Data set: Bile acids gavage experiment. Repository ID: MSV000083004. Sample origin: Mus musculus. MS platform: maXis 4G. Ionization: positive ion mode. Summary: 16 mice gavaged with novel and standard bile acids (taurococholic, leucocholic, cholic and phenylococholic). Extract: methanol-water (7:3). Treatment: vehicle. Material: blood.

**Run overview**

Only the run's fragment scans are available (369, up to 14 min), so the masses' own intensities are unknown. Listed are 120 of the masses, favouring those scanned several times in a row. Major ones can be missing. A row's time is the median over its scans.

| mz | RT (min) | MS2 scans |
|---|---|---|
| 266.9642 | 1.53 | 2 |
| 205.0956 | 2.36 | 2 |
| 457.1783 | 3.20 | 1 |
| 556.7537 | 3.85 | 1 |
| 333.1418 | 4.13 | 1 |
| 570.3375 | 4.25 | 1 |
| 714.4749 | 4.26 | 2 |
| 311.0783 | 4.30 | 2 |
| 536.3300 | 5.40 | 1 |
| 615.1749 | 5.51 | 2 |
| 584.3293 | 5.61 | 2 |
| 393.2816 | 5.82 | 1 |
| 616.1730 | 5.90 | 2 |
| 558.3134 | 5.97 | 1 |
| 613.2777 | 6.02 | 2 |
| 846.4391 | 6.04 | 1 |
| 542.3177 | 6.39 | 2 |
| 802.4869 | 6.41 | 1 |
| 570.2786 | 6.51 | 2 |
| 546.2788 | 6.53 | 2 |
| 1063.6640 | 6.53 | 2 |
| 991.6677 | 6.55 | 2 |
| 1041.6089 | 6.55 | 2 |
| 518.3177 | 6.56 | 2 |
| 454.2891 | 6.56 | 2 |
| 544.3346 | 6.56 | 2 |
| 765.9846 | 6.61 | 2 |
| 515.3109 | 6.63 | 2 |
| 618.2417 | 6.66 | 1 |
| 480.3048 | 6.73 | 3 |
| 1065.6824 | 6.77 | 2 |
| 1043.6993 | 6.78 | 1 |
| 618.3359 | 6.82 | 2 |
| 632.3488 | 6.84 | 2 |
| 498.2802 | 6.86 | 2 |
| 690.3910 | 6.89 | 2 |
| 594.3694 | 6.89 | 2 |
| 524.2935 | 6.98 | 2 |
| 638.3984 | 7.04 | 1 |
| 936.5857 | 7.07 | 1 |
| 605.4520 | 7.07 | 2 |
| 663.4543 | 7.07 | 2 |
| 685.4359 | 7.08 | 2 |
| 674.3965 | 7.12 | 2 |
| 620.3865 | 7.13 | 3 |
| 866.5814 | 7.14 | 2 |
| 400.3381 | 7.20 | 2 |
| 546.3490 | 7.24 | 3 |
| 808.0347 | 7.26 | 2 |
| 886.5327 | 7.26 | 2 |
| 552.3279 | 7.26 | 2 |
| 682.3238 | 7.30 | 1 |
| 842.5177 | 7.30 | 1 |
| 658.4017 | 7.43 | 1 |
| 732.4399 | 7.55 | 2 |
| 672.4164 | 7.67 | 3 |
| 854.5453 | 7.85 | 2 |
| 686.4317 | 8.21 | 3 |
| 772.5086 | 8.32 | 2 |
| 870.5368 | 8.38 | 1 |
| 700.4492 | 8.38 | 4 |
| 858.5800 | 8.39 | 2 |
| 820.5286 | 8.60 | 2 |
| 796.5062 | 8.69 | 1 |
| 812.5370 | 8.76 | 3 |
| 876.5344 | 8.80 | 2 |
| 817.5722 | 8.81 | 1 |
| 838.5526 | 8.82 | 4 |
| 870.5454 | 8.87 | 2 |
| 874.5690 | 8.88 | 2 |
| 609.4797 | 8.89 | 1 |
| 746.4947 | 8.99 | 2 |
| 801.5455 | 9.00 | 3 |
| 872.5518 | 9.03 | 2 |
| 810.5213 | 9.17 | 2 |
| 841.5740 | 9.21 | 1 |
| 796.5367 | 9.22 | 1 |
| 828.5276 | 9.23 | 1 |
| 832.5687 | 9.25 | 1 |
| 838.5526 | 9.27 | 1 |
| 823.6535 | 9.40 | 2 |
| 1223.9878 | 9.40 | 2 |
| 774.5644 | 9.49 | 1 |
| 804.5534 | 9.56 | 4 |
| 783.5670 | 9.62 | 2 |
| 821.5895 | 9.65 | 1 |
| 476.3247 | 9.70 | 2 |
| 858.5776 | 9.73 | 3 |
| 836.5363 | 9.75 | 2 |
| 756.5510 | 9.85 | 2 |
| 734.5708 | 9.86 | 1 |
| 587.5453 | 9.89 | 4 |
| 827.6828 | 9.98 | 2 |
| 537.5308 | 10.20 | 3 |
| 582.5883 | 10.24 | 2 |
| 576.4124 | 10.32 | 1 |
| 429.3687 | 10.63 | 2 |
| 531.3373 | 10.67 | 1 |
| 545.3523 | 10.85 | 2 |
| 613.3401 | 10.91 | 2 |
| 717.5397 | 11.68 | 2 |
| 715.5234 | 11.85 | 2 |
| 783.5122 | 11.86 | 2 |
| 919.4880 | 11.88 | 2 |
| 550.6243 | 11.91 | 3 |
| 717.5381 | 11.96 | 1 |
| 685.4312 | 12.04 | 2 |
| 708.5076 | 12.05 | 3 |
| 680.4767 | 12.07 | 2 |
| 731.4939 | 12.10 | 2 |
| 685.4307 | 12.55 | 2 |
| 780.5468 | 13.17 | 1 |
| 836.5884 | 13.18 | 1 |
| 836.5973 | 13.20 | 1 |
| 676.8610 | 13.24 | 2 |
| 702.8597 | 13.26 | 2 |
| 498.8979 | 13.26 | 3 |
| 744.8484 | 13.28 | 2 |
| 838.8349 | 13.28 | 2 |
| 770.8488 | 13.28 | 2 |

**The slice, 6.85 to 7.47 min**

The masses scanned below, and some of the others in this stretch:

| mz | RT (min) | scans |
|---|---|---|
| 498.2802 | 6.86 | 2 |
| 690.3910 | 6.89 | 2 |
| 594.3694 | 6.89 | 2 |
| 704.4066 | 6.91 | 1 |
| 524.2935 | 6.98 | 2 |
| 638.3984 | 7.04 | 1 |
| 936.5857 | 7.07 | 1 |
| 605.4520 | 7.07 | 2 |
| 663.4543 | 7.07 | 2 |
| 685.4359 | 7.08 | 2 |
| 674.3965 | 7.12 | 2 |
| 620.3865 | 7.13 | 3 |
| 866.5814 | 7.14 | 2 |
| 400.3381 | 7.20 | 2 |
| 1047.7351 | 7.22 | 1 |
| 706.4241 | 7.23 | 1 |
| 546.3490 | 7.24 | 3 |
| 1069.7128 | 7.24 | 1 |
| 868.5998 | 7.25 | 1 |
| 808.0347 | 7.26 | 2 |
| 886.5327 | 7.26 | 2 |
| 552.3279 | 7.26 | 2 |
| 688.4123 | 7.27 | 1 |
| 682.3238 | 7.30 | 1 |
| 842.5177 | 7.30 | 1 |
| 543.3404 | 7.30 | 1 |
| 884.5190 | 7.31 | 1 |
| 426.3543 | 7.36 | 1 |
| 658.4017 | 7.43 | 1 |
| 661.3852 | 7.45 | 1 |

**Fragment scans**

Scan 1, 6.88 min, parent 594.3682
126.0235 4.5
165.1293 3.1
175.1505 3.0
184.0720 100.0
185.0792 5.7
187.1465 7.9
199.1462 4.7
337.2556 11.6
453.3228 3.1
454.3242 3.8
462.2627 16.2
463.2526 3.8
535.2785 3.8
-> Best ion formula, uncertain: C29H57NO9P+. This scan alone may not settle the call. (p = 0.53).
Peak assignments: 462.2627 C22H41NO7P+

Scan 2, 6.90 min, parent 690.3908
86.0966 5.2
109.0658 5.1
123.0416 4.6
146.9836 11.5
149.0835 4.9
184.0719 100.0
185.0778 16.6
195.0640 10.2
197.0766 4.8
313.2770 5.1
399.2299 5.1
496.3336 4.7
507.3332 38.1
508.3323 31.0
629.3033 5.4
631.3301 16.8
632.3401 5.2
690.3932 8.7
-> By mass alone: 109.0658 C7H9O+, 86.0966 C5H12N+.

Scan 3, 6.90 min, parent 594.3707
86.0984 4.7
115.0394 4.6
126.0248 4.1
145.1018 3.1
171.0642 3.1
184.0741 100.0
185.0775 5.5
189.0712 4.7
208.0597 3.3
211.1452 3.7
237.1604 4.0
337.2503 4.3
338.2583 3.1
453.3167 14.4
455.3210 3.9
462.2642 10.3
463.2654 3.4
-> Tentatively the lipid PC 21:1;O (C29H56NO9P, [M+H]+). (p = 0.58).
Peak assignments: 462.2642 C22H41NO7P+ | 453.3167 C26H46O4P+ | 337.2503 C17H38O4P+ | 189.0712 C15H9+ | 115.0394 C5H7O3+

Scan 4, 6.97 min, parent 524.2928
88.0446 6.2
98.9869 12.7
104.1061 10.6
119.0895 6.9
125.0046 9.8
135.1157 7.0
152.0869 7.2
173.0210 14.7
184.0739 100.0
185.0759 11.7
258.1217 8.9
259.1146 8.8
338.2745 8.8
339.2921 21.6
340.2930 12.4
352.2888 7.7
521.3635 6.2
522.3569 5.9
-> Lipid LPS 18:1 (C24H46NO9P, [M+H]+); chains and positions are not fixed. (p = 0.93).
Peak assignments: 339.2921 C21H39O3+ | 173.0210 C3H10O6P+ | 104.1061 C5H14NO+

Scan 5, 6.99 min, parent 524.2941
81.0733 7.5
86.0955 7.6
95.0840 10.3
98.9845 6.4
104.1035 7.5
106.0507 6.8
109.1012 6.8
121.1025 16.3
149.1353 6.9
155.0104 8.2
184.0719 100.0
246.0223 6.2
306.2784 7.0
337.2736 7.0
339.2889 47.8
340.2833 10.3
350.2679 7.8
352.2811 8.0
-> C24H47NO9P+; most likely C24H46NO9P as [M+H]+. No structure assigned. (p = 0.83). Likely class: Glycerophospholipids.
Peak assignments: 350.2679 C21H36NO3+ | 340.2833 C20H38NO3+ | 339.2889 C21H39O3+ | 337.2736 C21H37O3+ | 306.2784 C20H36NO+ | 155.0104 C3H8O5P+ | 121.1025 C9H13+ | 109.1012 C8H13+ | 106.0507 C3H8NO3+ | 98.9845 H4O4P+ | 86.0955 C5H12N+

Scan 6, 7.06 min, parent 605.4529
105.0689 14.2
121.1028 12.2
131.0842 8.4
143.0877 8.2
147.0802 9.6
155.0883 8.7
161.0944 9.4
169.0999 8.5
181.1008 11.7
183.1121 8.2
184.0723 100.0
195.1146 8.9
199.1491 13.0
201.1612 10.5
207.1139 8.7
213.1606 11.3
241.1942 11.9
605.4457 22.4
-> Not annotated.

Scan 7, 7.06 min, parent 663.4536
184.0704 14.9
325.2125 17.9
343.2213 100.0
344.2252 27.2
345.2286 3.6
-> Composition C40H64NaO6+; not identified further. This scan alone may not settle the call.

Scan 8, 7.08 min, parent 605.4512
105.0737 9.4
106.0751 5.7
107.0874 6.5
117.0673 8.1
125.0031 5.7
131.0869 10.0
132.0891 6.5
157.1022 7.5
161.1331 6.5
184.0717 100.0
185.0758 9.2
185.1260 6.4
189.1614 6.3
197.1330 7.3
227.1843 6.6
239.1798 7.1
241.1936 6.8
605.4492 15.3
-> By mass alone: 161.1331 C12H17+, 157.1022 C12H13+, 131.0869 C10H11+.

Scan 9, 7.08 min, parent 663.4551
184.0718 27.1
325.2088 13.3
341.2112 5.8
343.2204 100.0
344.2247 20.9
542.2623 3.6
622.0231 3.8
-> Composition C40H64NaO6+; not identified further. This scan alone may not settle the call. Much of the strong signal is not assigned to this ion.

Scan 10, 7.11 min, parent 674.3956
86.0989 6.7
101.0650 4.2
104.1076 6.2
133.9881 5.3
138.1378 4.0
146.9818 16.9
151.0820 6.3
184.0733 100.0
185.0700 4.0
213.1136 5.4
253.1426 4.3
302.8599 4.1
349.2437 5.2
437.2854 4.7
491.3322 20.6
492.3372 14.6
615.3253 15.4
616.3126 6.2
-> Composition C32H62NNaO10P+; not identified further. (p = 0.94). Likely class: Glycerophospholipids.
Peak assignments: 615.3253 C29H53NaO10P+ | 437.2854 C23H42NaO6+ | 213.1136 C11H17O4+ | 146.9818 C2H5NaO4P+ | 104.1076 C5H14NO+

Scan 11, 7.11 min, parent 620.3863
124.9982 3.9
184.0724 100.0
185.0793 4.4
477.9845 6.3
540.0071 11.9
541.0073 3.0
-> Best ion formula, uncertain: C31H59NO9P+.

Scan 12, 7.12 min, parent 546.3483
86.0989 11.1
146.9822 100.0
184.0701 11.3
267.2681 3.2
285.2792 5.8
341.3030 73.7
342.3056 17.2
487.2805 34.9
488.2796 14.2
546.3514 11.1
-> Likely the lipid LPC 18:0 (C26H54NO7P, [M+Na]+). (p = 0.76).
Peak assignments: 546.3514 precursor | 487.2805 C23H45NaO7P+ | 341.3030 C21H41O3+ | 285.2792 C18H37O2+ | 146.9822 C2H5NaO4P+

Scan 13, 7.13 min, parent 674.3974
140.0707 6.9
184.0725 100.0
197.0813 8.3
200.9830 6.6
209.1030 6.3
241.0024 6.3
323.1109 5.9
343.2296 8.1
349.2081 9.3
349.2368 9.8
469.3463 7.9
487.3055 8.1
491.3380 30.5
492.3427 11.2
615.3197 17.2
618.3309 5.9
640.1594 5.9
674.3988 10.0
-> Tentatively the lipid PS 28:3 (C34H60NO10P, [M+H]+). (p = 0.58).
Peak assignments: 674.3988 precursor | 491.3380 C29H47O6+ | 487.3055 C22H48O9P+ | 469.3463 C27H50O4P+ | 349.2368 C21H33O4+ | 209.1030 C8H17O6+ | 197.0813 C10H13O4+ | 140.0707 C7H10NO2+

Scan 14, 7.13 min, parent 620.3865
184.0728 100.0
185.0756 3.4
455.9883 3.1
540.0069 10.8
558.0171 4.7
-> Best ion formula, uncertain: C31H59NO9P+.

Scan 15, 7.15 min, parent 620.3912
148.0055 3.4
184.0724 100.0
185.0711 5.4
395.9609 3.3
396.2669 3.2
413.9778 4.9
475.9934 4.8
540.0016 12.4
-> Best ion formula, uncertain: C31H59NO9P+.

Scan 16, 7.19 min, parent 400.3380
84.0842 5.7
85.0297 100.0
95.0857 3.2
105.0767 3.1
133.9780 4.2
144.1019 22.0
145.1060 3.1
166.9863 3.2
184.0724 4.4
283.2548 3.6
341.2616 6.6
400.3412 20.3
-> Composition C23H46NO4+; not identified further. (p = 0.97). Likely class: Fatty Acyls. This scan alone may not settle the call.
Peak assignments: 400.3412 precursor | 144.1019 C7H14NO2+ | 85.0297 C4H5O2+

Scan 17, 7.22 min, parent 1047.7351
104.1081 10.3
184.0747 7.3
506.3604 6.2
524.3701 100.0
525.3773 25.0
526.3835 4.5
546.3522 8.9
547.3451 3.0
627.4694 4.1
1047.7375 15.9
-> Comes out with scan 12, and the two masses fit one molecule, C26H54NO7P, as [M+Na]+ there and [2M+H]+ here. So this ion is probably C52H109N2O14P2+.

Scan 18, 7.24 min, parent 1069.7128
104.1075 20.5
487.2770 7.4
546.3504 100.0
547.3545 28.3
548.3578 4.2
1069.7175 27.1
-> Comes out with scan 12, and together they fit one molecule, C26H54NO7P, as [M+Na]+ there and [2M+Na]+ here. The ion is then C52H108N2NaO14P2+.

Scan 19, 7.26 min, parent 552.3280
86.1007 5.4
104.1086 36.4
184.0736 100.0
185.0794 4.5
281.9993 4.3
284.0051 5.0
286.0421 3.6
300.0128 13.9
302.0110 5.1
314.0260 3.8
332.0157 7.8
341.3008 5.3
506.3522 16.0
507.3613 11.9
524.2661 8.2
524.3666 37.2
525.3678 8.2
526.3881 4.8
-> Best ion formula, uncertain: C26H51NO9P+. This scan alone may not settle the call.

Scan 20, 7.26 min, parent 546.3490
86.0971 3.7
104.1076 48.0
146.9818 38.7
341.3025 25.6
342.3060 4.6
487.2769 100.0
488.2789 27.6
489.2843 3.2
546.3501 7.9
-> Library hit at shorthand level: LPC 18:0 | C26H54NO7P | [M+Na]+. (lysophosphatidylcholine).
Peak assignments: 546.3501 precursor | 487.2769 C23H45NaO7P+ | 146.9818 C2H5NaO4P+ | 104.1076 C5H14NO+ | 86.0971 C5H12N+

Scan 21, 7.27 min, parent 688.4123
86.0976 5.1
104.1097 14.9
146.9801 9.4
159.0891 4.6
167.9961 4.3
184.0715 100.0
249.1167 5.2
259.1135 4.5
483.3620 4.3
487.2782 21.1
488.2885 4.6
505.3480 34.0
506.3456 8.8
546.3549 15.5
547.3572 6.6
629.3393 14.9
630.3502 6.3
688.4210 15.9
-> Best ion formula, uncertain: C33H64NNaO10P+. (p = 0.60).
Peak assignments: 688.4210 precursor | 629.3393 C30H55NaO10P+ | 506.3456 C27H49NNaO6+ | 487.2782 C23H45NaO7P+ | 483.3620 C28H52O4P+ | 259.1135 C19H15O+ | 86.0976 C5H12N+

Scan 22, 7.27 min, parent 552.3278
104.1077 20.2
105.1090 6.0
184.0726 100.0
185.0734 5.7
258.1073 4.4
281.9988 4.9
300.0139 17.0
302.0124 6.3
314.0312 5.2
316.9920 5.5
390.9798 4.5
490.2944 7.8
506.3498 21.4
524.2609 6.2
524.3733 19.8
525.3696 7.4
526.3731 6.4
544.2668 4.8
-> Best ion formula, uncertain: C26H51NO9P+. (p = 0.71).
Peak assignments: 490.2944 C24H45NO7P+ | 104.1077 C5H14NO+

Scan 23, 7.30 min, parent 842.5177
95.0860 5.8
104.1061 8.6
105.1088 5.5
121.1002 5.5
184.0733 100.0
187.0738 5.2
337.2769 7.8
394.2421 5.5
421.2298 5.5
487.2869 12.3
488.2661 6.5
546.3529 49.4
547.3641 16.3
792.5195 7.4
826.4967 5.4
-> By mass alone: 104.1061 C5H14NO+, 95.0860 C7H11+.

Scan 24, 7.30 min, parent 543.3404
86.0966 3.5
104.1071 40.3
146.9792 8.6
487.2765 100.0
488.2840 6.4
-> Tentatively the lipid LPS 18:0 (C24H48NO9P, [M+NH4]+). Another ion of the same compound would help confirm this. (p = 0.69).
Peak assignments: 487.2765 C20H44N2O9P+ | 104.1071 C5H14NO+

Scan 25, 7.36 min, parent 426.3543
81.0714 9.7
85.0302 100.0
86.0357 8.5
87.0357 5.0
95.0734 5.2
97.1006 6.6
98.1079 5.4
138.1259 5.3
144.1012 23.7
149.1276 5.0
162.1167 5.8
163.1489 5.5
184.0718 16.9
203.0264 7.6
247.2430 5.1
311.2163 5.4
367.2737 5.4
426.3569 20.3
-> Composition C25H48NO4+; not identified further. This scan alone may not settle the call. Much of the strong signal is not assigned to this ion.

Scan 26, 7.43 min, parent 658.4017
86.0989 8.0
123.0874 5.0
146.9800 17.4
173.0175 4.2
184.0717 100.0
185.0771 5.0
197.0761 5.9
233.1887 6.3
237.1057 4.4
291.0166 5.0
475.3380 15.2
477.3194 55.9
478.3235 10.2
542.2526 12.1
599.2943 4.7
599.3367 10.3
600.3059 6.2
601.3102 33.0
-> Best ion formula, uncertain: C34H61NO9P+. This scan alone may not settle the call.

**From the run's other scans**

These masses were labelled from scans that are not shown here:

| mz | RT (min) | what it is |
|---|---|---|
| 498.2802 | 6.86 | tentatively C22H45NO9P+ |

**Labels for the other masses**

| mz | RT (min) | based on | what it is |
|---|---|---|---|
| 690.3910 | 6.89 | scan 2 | unknown |
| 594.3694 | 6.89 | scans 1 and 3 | tentatively PC 21:1;O, C29H56NO9P [M+H]+ |
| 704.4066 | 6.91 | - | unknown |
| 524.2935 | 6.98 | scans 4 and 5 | LPS 18:1, C24H46NO9P [M+H]+ |
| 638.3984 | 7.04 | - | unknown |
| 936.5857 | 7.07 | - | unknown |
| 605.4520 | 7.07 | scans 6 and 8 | unknown |
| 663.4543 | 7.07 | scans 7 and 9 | probably C40H64NaO6+ |
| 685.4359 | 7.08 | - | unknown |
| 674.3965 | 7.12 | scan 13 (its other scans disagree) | tentatively PS 28:3, C34H60NO10P [M+H]+ |
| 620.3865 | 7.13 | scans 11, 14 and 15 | tentatively C31H59NO9P+ |
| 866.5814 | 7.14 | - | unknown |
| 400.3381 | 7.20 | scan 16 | probably C23H46NO4+ |
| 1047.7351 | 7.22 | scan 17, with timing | probably [2M+H]+ of the molecule that gives 546.3490 (likely LPC 18:0) |
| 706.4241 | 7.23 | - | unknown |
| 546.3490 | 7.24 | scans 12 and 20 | likely LPC 18:0, C26H54NO7P [M+Na]+ |
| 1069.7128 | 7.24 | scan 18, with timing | probably [2M+Na]+ of the molecule that gives 546.3490 (likely LPC 18:0) |
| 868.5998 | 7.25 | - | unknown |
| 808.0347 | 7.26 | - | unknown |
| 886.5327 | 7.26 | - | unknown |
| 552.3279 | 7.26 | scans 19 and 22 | tentatively C26H51NO9P+ |
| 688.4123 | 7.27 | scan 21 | tentatively C33H64NNaO10P+ |
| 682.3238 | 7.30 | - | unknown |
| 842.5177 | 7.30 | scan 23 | unknown |
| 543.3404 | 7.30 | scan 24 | tentatively LPS 18:0, C24H48NO9P [M+NH4]+ |
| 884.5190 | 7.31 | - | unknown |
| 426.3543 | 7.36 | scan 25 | probably C25H48NO4+ (the spectrum may be mixed) |
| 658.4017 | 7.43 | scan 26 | tentatively C34H61NO9P+ |
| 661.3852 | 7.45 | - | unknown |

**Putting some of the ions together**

- At 7.24 min, 3 masses probably come from one molecule, likely LPC 18:0 (C26H54NO7P): 546.3490 [M+Na]+, 1047.7351 [2M+H]+ and 1069.7128 [2M+Na]+.